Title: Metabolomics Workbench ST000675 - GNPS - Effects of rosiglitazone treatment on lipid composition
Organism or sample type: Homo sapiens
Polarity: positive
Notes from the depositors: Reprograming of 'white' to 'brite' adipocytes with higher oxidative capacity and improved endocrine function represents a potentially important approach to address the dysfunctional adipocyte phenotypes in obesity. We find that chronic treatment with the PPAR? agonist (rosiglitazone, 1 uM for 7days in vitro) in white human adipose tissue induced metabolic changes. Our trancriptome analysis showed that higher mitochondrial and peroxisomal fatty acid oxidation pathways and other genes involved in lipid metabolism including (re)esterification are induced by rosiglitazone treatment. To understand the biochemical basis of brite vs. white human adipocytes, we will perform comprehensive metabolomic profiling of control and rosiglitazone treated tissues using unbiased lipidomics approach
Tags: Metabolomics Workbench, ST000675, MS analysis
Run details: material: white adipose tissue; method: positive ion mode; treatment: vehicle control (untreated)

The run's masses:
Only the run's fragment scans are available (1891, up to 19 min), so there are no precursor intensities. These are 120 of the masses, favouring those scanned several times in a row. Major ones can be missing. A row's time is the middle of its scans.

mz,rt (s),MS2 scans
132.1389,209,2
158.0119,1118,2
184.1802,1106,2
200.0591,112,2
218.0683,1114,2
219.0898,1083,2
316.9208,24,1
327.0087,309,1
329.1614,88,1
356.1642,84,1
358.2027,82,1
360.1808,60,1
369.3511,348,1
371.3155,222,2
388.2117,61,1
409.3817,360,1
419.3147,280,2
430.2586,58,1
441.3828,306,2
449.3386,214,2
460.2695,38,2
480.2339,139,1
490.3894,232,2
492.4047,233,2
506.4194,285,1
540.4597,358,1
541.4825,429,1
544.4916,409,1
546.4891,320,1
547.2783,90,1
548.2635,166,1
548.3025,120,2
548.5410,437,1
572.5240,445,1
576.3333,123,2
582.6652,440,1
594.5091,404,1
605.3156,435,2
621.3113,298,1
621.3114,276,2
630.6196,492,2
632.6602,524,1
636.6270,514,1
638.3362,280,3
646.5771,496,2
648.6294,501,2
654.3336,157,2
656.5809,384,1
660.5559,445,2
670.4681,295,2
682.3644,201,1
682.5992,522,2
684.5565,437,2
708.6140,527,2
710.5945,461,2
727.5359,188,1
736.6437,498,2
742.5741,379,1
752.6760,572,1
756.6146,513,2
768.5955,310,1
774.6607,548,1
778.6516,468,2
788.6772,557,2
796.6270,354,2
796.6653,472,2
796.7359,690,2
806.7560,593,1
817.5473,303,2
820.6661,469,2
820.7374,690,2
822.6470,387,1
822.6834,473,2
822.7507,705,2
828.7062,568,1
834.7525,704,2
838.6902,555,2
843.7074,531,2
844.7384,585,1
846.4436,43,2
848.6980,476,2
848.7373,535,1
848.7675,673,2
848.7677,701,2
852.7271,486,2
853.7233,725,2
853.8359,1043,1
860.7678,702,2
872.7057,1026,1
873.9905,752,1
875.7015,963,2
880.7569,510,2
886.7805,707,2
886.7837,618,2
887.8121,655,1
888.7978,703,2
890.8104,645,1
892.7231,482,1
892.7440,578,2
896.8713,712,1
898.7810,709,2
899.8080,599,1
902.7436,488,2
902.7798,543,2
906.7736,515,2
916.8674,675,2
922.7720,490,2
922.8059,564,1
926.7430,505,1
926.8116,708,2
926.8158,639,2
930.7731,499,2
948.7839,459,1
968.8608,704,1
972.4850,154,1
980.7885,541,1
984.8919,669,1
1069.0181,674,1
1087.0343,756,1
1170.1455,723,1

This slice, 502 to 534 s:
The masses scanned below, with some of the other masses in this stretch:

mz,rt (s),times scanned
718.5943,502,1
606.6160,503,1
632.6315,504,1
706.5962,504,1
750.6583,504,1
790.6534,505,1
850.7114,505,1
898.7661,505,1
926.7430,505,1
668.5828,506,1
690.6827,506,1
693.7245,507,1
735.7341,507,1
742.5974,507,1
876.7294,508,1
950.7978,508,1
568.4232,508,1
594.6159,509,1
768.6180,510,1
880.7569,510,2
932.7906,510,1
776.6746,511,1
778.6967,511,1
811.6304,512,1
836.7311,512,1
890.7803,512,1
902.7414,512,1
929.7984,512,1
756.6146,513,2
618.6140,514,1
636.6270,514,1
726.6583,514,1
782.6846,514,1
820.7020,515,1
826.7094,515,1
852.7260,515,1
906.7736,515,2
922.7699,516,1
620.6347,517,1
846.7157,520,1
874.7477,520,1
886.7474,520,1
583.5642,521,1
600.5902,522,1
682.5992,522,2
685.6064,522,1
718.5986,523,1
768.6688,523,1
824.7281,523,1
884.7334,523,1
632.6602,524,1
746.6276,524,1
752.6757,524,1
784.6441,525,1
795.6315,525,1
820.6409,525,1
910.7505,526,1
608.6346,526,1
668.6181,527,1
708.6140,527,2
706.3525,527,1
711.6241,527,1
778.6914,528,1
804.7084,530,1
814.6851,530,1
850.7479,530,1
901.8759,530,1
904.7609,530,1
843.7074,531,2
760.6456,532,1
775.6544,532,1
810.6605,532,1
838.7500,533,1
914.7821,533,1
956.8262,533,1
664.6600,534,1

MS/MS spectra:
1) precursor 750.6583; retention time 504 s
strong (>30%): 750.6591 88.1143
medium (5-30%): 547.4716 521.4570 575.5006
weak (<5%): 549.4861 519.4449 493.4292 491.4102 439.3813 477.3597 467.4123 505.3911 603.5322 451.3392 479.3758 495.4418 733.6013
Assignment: Ion formula probably C46H88NO6+.

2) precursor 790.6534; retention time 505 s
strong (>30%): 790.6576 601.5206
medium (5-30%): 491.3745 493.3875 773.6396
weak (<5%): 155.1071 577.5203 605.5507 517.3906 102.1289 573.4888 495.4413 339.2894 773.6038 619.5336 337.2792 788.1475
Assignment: Ion formula probably C48H88NO7+.
Peak formulas, by exact mass: 790.6576 = C48H88NO7+ precursor; 601.5206 = C39H69O4+; 493.3875 = C30H53O5+; 491.3745 = C30H51O5+; 155.1071 = C9H15O2+

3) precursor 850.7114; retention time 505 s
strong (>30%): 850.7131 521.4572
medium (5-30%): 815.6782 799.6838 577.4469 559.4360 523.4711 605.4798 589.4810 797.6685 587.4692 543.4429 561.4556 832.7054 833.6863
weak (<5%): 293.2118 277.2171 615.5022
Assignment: Ion C51H96NO8+, likely [M+NH4]+ of C51H92O8; structure open.
Peak formulas, by exact mass: 850.7131 = C51H96NO8+ precursor; 833.6863 = C51H93O8+ (NH3 lost); 832.7054 = C51H94NO7+ (H2O lost); 815.6782 = C51H91O7+ (H2O + NH3 lost); 797.6685 = C51H89O6+ (2 H2O + NH3 lost); 605.4798 = C37H65O6+; 589.4810 = C37H65O5+; 577.4469 = C35H61O6+; 561.4556 = C35H61O5+; 523.4711 = C33H63O4+; 521.4572 = C33H61O4+; 293.2118 = C18H29O3+; 277.2171 = C18H29O2+

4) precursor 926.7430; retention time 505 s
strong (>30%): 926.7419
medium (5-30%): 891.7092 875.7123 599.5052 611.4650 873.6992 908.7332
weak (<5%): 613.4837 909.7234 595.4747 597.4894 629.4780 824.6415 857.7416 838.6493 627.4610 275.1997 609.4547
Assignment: Ion formula C57H100NO8+; adduct and structure open. Class: Glycerolipids.
Peak formulas, by exact mass: 926.7419 = C57H100NO8+ precursor; 909.7234 = C57H97O8+ (NH3 lost); 908.7332 = C57H98NO7+ (H2O lost); 891.7092 = C57H95O7+ (H2O + NH3 lost); 873.6992 = C57H93O6+ (2 H2O + NH3 lost); 838.6493 = C52H88NO7+ (C5H12O lost); 824.6415 = C51H86NO7+; 629.4780 = C39H65O6+; 627.4610 = C39H63O6+; 613.4837 = C39H65O5+; 611.4650 = C39H63O5+; 609.4547 = C39H61O5+; 599.5052 = C39H67O4+; 597.4894 = C39H65O4+; 595.4747 = C39H63O4+; 275.1997 = C18H27O2+

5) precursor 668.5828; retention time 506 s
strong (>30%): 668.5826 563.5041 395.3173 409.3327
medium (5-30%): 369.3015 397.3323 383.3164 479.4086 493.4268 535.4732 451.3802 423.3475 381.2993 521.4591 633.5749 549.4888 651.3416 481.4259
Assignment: Ion formula C40H78NO6+; adduct and structure open.
Peak formulas, by exact mass: 668.5826 = C40H78NO6+ precursor; 563.5041 = C36H67O4+; 549.4888 = C35H65O4+; 535.4732 = C34H63O4+; 521.4591 = C33H61O4+; 493.4268 = C31H57O4+; 481.4259 = C30H57O4+; 479.4086 = C30H55O4+; 451.3802 = C28H51O4+; 423.3475 = C26H47O4+; 409.3327 = C25H45O4+; 397.3323 = C24H45O4+; 395.3173 = C24H43O4+; 383.3164 = C23H43O4+; 381.2993 = C23H41O4+; 369.3015 = C22H41O4+

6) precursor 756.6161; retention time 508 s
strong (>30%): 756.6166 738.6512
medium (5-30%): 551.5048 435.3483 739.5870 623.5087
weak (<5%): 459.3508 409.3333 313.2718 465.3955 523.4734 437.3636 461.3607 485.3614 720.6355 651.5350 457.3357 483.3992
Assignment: [M+NH4]+ of TG 44:6, C47H78O6 (rule-based lipid annotation).
Peak formulas, by exact mass: 756.6166 = C47H82NO6+ precursor; 739.5870 = C47H79O6+ (NH3 lost); 651.5350 = C43H71O4+; 623.5087 = C41H67O4+; 551.5048 = C35H67O4+; 523.4734 = C33H63O4+; 485.3614 = C31H49O4+; 465.3955 = C29H53O4+; 461.3607 = C29H49O4+; 459.3508 = C29H47O4+; 457.3357 = C29H45O4+; 437.3636 = C27H49O4+; 435.3483 = C27H47O4+; 409.3333 = C25H45O4+; 313.2718 = C19H37O3+

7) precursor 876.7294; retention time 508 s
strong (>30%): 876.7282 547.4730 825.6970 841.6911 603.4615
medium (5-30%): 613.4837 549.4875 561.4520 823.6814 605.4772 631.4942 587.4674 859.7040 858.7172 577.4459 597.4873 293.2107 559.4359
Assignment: Ion formula C53H98NO8+; adduct and structure open.
Peak formulas, by exact mass: 876.7282 = C53H98NO8+ precursor; 859.7040 = C53H95O8+ (NH3 lost); 858.7172 = C53H96NO7+ (H2O lost); 841.6911 = C53H93O7+ (H2O + NH3 lost); 823.6814 = C53H91O6+ (2 H2O + NH3 lost); 631.4942 = C39H67O6+; 605.4772 = C37H65O6+; 603.4615 = C37H63O6+; 587.4674 = C37H63O5+; 577.4459 = C35H61O6+; 561.4520 = C35H61O5+; 559.4359 = C35H59O5+; 549.4875 = C35H65O4+; 547.4730 = C35H63O4+; 293.2107 = C18H29O3+

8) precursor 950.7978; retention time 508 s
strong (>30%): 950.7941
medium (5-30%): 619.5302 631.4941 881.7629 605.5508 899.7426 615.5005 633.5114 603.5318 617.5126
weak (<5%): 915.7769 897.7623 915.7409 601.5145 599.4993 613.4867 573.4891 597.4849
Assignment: Ion formula probably C57H108NO9+. Another ion of the same compound would help confirm this.
Peak formulas, by exact mass: 950.7941 = C57H108NO9+ precursor; 633.5114 = C39H69O6+; 619.5302 = C39H71O5+; 617.5126 = C39H69O5+; 605.5508 = C39H73O4+; 603.5318 = C39H71O4+; 601.5145 = C39H69O4+; 573.4891 = C37H65O4+

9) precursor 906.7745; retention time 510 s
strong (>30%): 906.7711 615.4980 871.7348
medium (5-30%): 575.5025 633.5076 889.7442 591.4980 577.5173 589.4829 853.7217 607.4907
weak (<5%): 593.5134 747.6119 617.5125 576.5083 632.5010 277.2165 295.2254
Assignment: Level 3: C55H100O8 | [M+NH4]+ | TG 52:3;O2 or isomer. Sum composition; the individual chains are not resolved.
Peak formulas, by exact mass: 906.7711 = C55H104NO8+ precursor; 853.7217 = C55H97O6+ (2 H2O + NH3 lost); 747.6119 = C46H83O7+; 617.5125 = C39H69O5+; 607.4907 = C37H67O6+; 589.4829 = C37H65O5+; 577.5173 = C37H69O4+; 575.5025 = C37H67O4+; 295.2254 = C18H31O3+; 277.2165 = C18H29O2+

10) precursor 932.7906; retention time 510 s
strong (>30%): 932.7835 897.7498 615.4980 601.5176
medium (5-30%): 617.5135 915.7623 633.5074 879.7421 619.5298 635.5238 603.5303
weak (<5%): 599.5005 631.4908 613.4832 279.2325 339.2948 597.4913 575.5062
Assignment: Ion formula probably C57H106NO8+.
Peak formulas, by exact mass: 932.7835 = C57H106NO8+ precursor; 915.7623 = C57H103O8+ (NH3 lost); 897.7498 = C57H101O7+ (H2O + NH3 lost); 879.7421 = C57H99O6+ (2 H2O + NH3 lost); 635.5238 = C39H71O6+; 633.5074 = C39H69O6+; 631.4908 = C39H67O6+; 619.5298 = C39H71O5+; 617.5135 = C39H69O5+; 615.4980 = C39H67O5+; 603.5303 = C39H71O4+; 601.5176 = C39H69O4+; 599.5005 = C39H67O4+; 279.2325 = C18H31O2+

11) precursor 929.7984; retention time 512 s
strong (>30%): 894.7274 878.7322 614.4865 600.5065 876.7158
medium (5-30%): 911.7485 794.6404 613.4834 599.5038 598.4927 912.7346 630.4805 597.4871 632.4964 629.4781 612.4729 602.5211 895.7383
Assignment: Ion formula probably C57H105N2O7+. Another ion of the same compound would help confirm this.
Peak formulas, by exact mass: 630.4805 = C38H64NO6+; 629.4781 = C39H65O6+

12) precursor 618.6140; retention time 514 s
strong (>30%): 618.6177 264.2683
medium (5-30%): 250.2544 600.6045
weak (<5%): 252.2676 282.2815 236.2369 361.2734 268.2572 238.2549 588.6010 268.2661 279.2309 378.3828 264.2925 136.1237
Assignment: Ion formula C41H80NO2+; adduct and structure open.
Peak formulas, by exact mass: 618.6177 = C41H80NO2+ precursor; 600.6045 = C41H78NO+ (H2O lost); 282.2815 = C18H36NO+; 268.2661 = C17H34NO+; 264.2683 = C18H34N+; 252.2676 = C17H34N+; 250.2544 = C17H32N+; 238.2549 = C16H32N+; 236.2369 = C16H30N+

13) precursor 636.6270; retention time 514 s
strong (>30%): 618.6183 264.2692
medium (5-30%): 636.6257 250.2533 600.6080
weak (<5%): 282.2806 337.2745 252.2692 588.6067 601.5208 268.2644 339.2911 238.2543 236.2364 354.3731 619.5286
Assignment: Cer 41:1;O2, C41H81NO3, [M+H]+; ceramide by its class-specific fragments.
Peak formulas, by exact mass: 636.6257 = C41H82NO3+ precursor; 618.6183 = C41H80NO2+ (H2O lost); 600.6080 = C41H78NO+ (2 H2O lost); 337.2745 = C21H37O3+; 282.2806 = C18H36NO+; 264.2692 = C18H34N+; 250.2533 = C17H32N+

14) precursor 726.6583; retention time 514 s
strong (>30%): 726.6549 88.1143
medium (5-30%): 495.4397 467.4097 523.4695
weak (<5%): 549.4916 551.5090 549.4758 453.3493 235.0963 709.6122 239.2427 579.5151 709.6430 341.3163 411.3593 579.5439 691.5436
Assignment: Level 4: C44H88NO6+.
Peak formulas, by exact mass: 726.6549 = C44H88NO6+ precursor; 551.5090 = C35H67O4+; 523.4695 = C33H63O4+; 495.4397 = C31H59O4+; 467.4097 = C29H55O4+

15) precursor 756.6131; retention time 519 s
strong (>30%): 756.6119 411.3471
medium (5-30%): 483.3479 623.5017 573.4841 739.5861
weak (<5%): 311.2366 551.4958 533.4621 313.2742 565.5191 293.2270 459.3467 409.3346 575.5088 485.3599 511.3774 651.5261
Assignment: [M+NH4]+ of TG 44:6, C47H78O6 (rule-based lipid annotation). Sum composition; the individual chains are not resolved.
Peak formulas, by exact mass: 756.6119 = C47H82NO6+ precursor; 739.5861 = C47H79O6+ (NH3 lost); 623.5017 = C41H67O4+; 573.4841 = C37H65O4+; 565.5191 = C36H69O4+; 533.4621 = C34H61O4+; 483.3479 = C31H47O4+; 459.3467 = C29H47O4+; 411.3471 = C25H47O4+; 313.2742 = C19H37O3+; 311.2366 = C22H31O+; 293.2270 = C22H29+

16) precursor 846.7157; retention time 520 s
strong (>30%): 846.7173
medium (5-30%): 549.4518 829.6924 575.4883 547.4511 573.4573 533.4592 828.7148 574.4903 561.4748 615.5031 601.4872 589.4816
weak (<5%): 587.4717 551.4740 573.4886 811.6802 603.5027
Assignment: Ion formula probably C52H96NO7+.
Peak formulas, by exact mass: 846.7173 = C52H96NO7+ precursor; 829.6924 = C52H93O7+ (NH3 lost); 828.7148 = C52H94NO6+ (H2O lost); 811.6802 = C52H91O6+ (H2O + NH3 lost); 615.5031 = C39H67O5+; 603.5027 = C38H67O5+; 601.4872 = C38H65O5+; 589.4816 = C37H65O5+; 587.4717 = C37H63O5+; 575.4883 = C33H67O7+; 573.4886 = C37H65O4+; 573.4573 = C36H61O5+; 561.4748 = C32H65O7+; 549.4518 = C34H61O5+; 533.4592 = C34H61O4+

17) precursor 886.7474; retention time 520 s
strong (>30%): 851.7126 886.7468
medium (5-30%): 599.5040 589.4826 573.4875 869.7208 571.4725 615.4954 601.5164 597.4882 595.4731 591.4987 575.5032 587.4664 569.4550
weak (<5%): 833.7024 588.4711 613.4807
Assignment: Ion formula probably C55H100NO7+.
Peak formulas, by exact mass: 886.7468 = C55H100NO7+ precursor; 869.7208 = C55H97O7+ (NH3 lost); 851.7126 = C55H95O6+ (H2O + NH3 lost); 833.7024 = C55H93O5+ (2 H2O + NH3 lost); 615.4954 = C39H67O5+; 601.5164 = C39H69O4+; 599.5040 = C39H67O4+; 597.4882 = C39H65O4+; 591.4987 = C37H67O5+; 589.4826 = C37H65O5+; 587.4664 = C37H63O5+; 575.5032 = C37H67O4+; 573.4875 = C37H65O4+; 571.4725 = C37H63O4+; 569.4550 = C37H61O4+

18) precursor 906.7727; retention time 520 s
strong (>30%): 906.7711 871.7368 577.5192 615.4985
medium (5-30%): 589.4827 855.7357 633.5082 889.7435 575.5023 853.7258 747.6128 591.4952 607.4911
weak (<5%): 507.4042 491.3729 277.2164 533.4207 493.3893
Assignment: Ion formula C55H104NO8+; adduct and structure open.
Peak formulas, by exact mass: 906.7711 = C55H104NO8+ precursor; 889.7435 = C55H101O8+ (NH3 lost); 871.7368 = C55H99O7+ (H2O + NH3 lost); 853.7258 = C55H97O6+ (2 H2O + NH3 lost); 747.6128 = C46H83O7+; 633.5082 = C39H69O6+; 607.4911 = C37H67O6+; 591.4952 = C37H67O5+; 589.4827 = C37H65O5+; 577.5192 = C37H69O4+; 575.5023 = C37H67O4+; 533.4207 = C33H57O5+; 507.4042 = C31H55O5+; 493.3893 = C30H53O5+; 277.2164 = C18H29O2+

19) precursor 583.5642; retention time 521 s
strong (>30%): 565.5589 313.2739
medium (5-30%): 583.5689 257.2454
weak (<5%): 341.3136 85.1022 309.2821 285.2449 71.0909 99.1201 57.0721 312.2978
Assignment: Ion formula C37H75O4+; adduct and structure open. Class: Glycerolipids.
Peak formulas, by exact mass: 583.5689 = C37H75O4+ precursor; 565.5589 = C37H73O3+ (H2O lost); 313.2739 = C19H37O3+; 257.2454 = C16H33O2+

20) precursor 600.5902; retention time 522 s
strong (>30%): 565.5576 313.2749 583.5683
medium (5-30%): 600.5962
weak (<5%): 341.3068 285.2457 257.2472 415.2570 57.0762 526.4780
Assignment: Ion C37H78NO4+, likely [M+NH4]+ of C37H74O4; structure open.
Peak formulas, by exact mass: 600.5962 = C37H78NO4+ precursor; 583.5683 = C37H75O4+ (NH3 lost); 565.5576 = C37H73O3+ (H2O + NH3 lost); 313.2749 = C19H37O3+

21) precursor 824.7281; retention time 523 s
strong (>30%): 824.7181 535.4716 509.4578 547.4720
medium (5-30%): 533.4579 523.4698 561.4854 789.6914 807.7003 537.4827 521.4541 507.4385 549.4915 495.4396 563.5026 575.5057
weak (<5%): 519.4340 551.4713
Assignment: Losses from the precursor: NH3 to 807.7003, H2O + NH3 to 789.6914. Formula: undetermined. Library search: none.

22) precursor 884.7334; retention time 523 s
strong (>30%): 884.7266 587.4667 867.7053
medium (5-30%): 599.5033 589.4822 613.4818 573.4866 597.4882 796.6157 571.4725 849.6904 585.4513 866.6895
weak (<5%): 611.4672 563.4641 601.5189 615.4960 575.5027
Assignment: Ion C55H98NO7+, likely [M+NH4]+ of C55H94O7; structure open.
Peak formulas, by exact mass: 884.7266 = C55H98NO7+ precursor; 867.7053 = C55H95O7+ (NH3 lost); 849.6904 = C55H93O6+ (H2O + NH3 lost); 615.4960 = C39H67O5+; 613.4818 = C39H65O5+; 611.4672 = C39H63O5+; 601.5189 = C39H69O4+; 599.5033 = C39H67O4+; 597.4882 = C39H65O4+; 589.4822 = C37H65O5+; 587.4667 = C37H63O5+; 585.4513 = C37H61O5+; 573.4866 = C37H65O4+; 571.4725 = C37H63O4+; 563.4641 = C35H63O5+

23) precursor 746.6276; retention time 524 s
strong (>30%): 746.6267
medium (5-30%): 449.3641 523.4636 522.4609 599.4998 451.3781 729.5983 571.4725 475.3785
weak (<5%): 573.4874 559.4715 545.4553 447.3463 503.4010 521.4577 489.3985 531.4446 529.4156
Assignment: Ion formula C46H84NO6+; adduct and structure open.
Peak formulas, by exact mass: 746.6267 = C46H84NO6+ precursor; 729.5983 = C46H81O6+ (NH3 lost); 599.4998 = C39H67O4+; 573.4874 = C37H65O4+; 571.4725 = C37H63O4+; 559.4715 = C36H63O4+; 545.4553 = C35H61O4+; 531.4446 = C34H59O4+; 521.4577 = C33H61O4+; 489.3985 = C31H53O4+; 475.3785 = C30H51O4+; 451.3781 = C28H51O4+; 449.3641 = C28H49O4+; 447.3463 = C28H47O4+

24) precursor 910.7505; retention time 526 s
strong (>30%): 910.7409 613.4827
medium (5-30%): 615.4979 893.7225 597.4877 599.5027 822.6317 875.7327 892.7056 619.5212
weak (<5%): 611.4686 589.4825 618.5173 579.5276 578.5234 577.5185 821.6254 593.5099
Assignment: Ion formula C57H100NO7+; adduct and structure open.
Peak formulas, by exact mass: 910.7409 = C57H100NO7+ precursor; 893.7225 = C57H97O7+ (NH3 lost); 615.4979 = C39H67O5+; 613.4827 = C39H65O5+; 611.4686 = C39H63O5+; 599.5027 = C39H67O4+; 597.4877 = C39H65O4+; 593.5099 = C37H69O5+; 589.4825 = C37H65O5+; 577.5185 = C37H69O4+

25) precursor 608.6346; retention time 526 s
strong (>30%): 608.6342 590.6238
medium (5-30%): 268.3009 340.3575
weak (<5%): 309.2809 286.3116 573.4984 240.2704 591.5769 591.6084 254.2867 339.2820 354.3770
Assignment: Ion C40H82NO2+, likely [M+H]+ of C40H81NO2; structure open.
Peak formulas, by exact mass: 608.6342 = C40H82NO2+ precursor; 590.6238 = C40H80NO+ (H2O lost); 340.3575 = C22H46NO+; 309.2809 = C20H37O2+; 286.3116 = C18H40NO+; 268.3009 = C18H38N+; 240.2704 = C16H34N+

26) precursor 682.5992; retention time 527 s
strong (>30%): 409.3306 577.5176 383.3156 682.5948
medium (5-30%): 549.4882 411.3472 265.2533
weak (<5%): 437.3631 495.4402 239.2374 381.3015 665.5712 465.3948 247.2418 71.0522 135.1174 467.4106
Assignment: [M+NH4]+ of TG 38:1, C41H76O6 (rule-based lipid annotation). Sum composition; the individual chains are not resolved.
Peak formulas, by exact mass: 682.5948 = C41H80NO6+ precursor; 577.5176 = C37H69O4+; 549.4882 = C35H65O4+; 411.3472 = C25H47O4+; 409.3306 = C25H45O4+; 383.3156 = C23H43O4+; 265.2533 = C18H33O+

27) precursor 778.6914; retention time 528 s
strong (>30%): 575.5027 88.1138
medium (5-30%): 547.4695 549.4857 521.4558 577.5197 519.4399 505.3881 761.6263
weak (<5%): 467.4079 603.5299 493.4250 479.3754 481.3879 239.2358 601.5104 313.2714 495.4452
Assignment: Ion formula C48H92NO6+; adduct and structure open.
Peak formulas, by exact mass: 577.5197 = C37H69O4+; 575.5027 = C37H67O4+; 549.4857 = C35H65O4+; 547.4695 = C35H63O4+; 521.4558 = C33H61O4+; 519.4399 = C33H59O4+; 467.4079 = C29H55O4+

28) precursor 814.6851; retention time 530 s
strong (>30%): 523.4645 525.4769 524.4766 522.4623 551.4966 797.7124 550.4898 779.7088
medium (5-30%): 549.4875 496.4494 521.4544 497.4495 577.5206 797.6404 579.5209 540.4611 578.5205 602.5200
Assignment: Ion formula probably C49H93NNaO6+. Another ion of the same compound would help confirm this.
Peak formulas, by exact mass: 602.5200 = C38H68NO4+; 578.5205 = C36H68NO4+; 551.4966 = C33H68NaO4+; 524.4766 = C34H63NNaO+; 522.4623 = C34H61NNaO+; 496.4494 = C32H59NNaO+

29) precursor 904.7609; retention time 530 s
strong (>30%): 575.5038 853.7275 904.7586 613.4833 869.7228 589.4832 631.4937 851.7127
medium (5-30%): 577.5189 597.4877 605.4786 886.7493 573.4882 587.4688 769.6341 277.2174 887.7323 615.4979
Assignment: Ion formula C55H102NO8+; adduct and structure open.
Peak formulas, by exact mass: 904.7586 = C55H102NO8+ precursor; 887.7323 = C55H99O8+ (NH3 lost); 886.7493 = C55H100NO7+ (H2O lost); 869.7228 = C55H97O7+ (H2O + NH3 lost); 851.7127 = C55H95O6+ (2 H2O + NH3 lost); 631.4937 = C39H67O6+; 615.4979 = C39H67O5+; 605.4786 = C37H65O6+; 589.4832 = C37H65O5+; 587.4688 = C37H63O5+; 577.5189 = C37H69O4+; 575.5038 = C37H67O4+; 573.4882 = C37H65O4+; 277.2174 = C18H29O2+

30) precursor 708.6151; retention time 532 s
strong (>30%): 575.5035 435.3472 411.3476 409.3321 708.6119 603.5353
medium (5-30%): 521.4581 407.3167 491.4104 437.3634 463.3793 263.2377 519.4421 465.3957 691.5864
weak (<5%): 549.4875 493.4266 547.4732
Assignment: Lipid: TG 40:2 (C43H78O6, [M+NH4]+).
Peak formulas, by exact mass: 708.6119 = C43H82NO6+ precursor; 691.5864 = C43H79O6+ (NH3 lost); 603.5353 = C39H71O4+; 575.5035 = C37H67O4+; 549.4875 = C35H65O4+; 547.4732 = C35H63O4+; 521.4581 = C33H61O4+; 519.4421 = C33H59O4+; 493.4266 = C31H57O4+; 491.4104 = C31H55O4+; 465.3957 = C29H53O4+; 463.3793 = C29H51O4+; 437.3634 = C27H49O4+; 435.3472 = C27H47O4+; 411.3476 = C25H47O4+; 409.3321 = C25H45O4+; 407.3167 = C25H43O4+; 263.2377 = C18H31O+

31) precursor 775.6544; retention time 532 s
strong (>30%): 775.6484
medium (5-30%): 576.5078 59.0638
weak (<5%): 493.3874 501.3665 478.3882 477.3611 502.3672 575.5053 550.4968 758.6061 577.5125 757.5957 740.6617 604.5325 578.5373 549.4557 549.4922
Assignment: Ion formula C47H87N2O6+; adduct and structure open. Another ion of the same compound would help confirm this.
Peak formulas, by exact mass: 775.6484 = C47H87N2O6+ precursor; 604.5325 = C38H70NO4+; 549.4922 = C35H65O4+; 549.4557 = C34H61O5+; 493.3874 = C30H53O5+; 478.3882 = C29H52NO4+; 477.3611 = C29H49O5+

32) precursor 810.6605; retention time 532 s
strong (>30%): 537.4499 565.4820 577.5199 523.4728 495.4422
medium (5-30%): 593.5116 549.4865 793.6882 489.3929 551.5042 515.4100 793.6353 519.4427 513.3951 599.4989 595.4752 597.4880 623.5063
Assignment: Ion formula probably C51H88NO6+.
Peak formulas, by exact mass: 793.6353 = C51H85O6+ (NH3 lost); 623.5063 = C41H67O4+; 599.4989 = C39H67O4+; 597.4880 = C39H65O4+; 595.4752 = C39H63O4+; 593.5116 = C37H69O5+; 577.5199 = C37H69O4+; 565.4820 = C35H65O5+; 551.5042 = C35H67O4+; 549.4865 = C35H65O4+; 537.4499 = C33H61O5+; 523.4728 = C33H63O4+; 519.4427 = C33H59O4+; 515.4100 = C33H55O4+; 513.3951 = C33H53O4+; 495.4422 = C31H59O4+; 489.3929 = C31H53O4+

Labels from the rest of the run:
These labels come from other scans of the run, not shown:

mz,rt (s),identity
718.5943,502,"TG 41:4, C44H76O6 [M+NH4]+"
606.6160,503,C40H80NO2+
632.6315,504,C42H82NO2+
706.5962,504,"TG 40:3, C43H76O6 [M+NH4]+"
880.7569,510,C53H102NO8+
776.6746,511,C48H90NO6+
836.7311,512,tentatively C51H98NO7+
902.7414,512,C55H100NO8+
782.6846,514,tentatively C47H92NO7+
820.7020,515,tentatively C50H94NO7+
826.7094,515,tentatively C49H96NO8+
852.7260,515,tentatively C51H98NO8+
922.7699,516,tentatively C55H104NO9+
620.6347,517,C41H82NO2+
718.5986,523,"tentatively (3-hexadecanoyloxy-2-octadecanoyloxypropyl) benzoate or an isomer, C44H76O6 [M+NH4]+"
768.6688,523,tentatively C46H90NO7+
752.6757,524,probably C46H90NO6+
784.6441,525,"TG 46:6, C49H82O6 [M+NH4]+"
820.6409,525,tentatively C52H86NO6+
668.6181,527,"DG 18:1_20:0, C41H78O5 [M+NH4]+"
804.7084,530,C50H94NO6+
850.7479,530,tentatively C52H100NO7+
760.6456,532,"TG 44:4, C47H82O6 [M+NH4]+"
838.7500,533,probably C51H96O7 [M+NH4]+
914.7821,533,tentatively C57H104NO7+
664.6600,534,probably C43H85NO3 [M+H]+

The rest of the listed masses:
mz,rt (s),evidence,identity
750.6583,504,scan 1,tentatively C46H88NO6+
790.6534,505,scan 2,tentatively C48H88NO7+
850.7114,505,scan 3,probably C51H92O8 [M+NH4]+
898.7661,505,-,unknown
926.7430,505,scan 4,C57H100NO8+
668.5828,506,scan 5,C40H78NO6+
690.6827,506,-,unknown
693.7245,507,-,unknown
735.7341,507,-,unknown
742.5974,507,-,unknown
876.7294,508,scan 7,C53H98NO8+
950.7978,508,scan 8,tentatively C57H108NO9+
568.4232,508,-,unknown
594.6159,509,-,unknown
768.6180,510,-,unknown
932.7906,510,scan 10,tentatively C57H106NO8+
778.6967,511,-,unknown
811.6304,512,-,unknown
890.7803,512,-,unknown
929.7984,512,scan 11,tentatively C57H105N2O7+
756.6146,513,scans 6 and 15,"TG 44:6, C47H78O6 [M+NH4]+"
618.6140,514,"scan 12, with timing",probably [M+H-H2O]+ of the molecule that gives 636.6270 (Cer 41:1;O2)
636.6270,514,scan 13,"Cer 41:1;O2, C41H81NO3 [M+H]+"
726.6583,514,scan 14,C44H88NO6+
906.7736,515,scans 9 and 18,"tentatively TG 52:3;O2 or an isomer, C55H100O8 [M+NH4]+"
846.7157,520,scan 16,tentatively C52H96NO7+
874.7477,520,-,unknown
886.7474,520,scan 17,tentatively C55H100NO7+
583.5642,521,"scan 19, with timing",probably [M+H]+ of the molecule that gives 600.5902 (C37H74O4)
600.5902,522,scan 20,probably C37H74O4 [M+NH4]+
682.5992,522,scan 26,"TG 38:1, C41H76O6 [M+NH4]+"
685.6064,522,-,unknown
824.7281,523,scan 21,unknown
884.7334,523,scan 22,probably C55H94O7 [M+NH4]+
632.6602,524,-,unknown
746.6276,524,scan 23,C46H84NO6+
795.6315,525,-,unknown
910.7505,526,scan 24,C57H100NO7+
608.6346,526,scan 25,probably C40H81NO2 [M+H]+
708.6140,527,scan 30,"TG 40:2, C43H78O6 [M+NH4]+"
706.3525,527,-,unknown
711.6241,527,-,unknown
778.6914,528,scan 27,C48H92NO6+
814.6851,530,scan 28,tentatively C49H93NNaO6+
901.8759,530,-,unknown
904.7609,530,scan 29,C55H102NO8+
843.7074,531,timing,probably [M+Na]+ of the molecule that gives 838.7500 (C51H96O7)
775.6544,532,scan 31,probably C47H87N2O6+
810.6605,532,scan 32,tentatively C51H88NO6+
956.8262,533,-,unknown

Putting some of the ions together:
- At 514 s, 2 masses probably come from one molecule, Cer 41:1;O2 (C41H81NO3): 636.6270 [M+H]+ and 618.6140 [M+H-H2O]+.
- At 522 s, 2 masses probably come from one molecule, C37H74O4: 600.5902 [M+NH4]+ and 583.5642 [M+H]+.
- At 533 s, 2 masses probably come from one molecule, C51H96O7: 838.7500 [M+NH4]+ and 843.7074 [M+Na]+.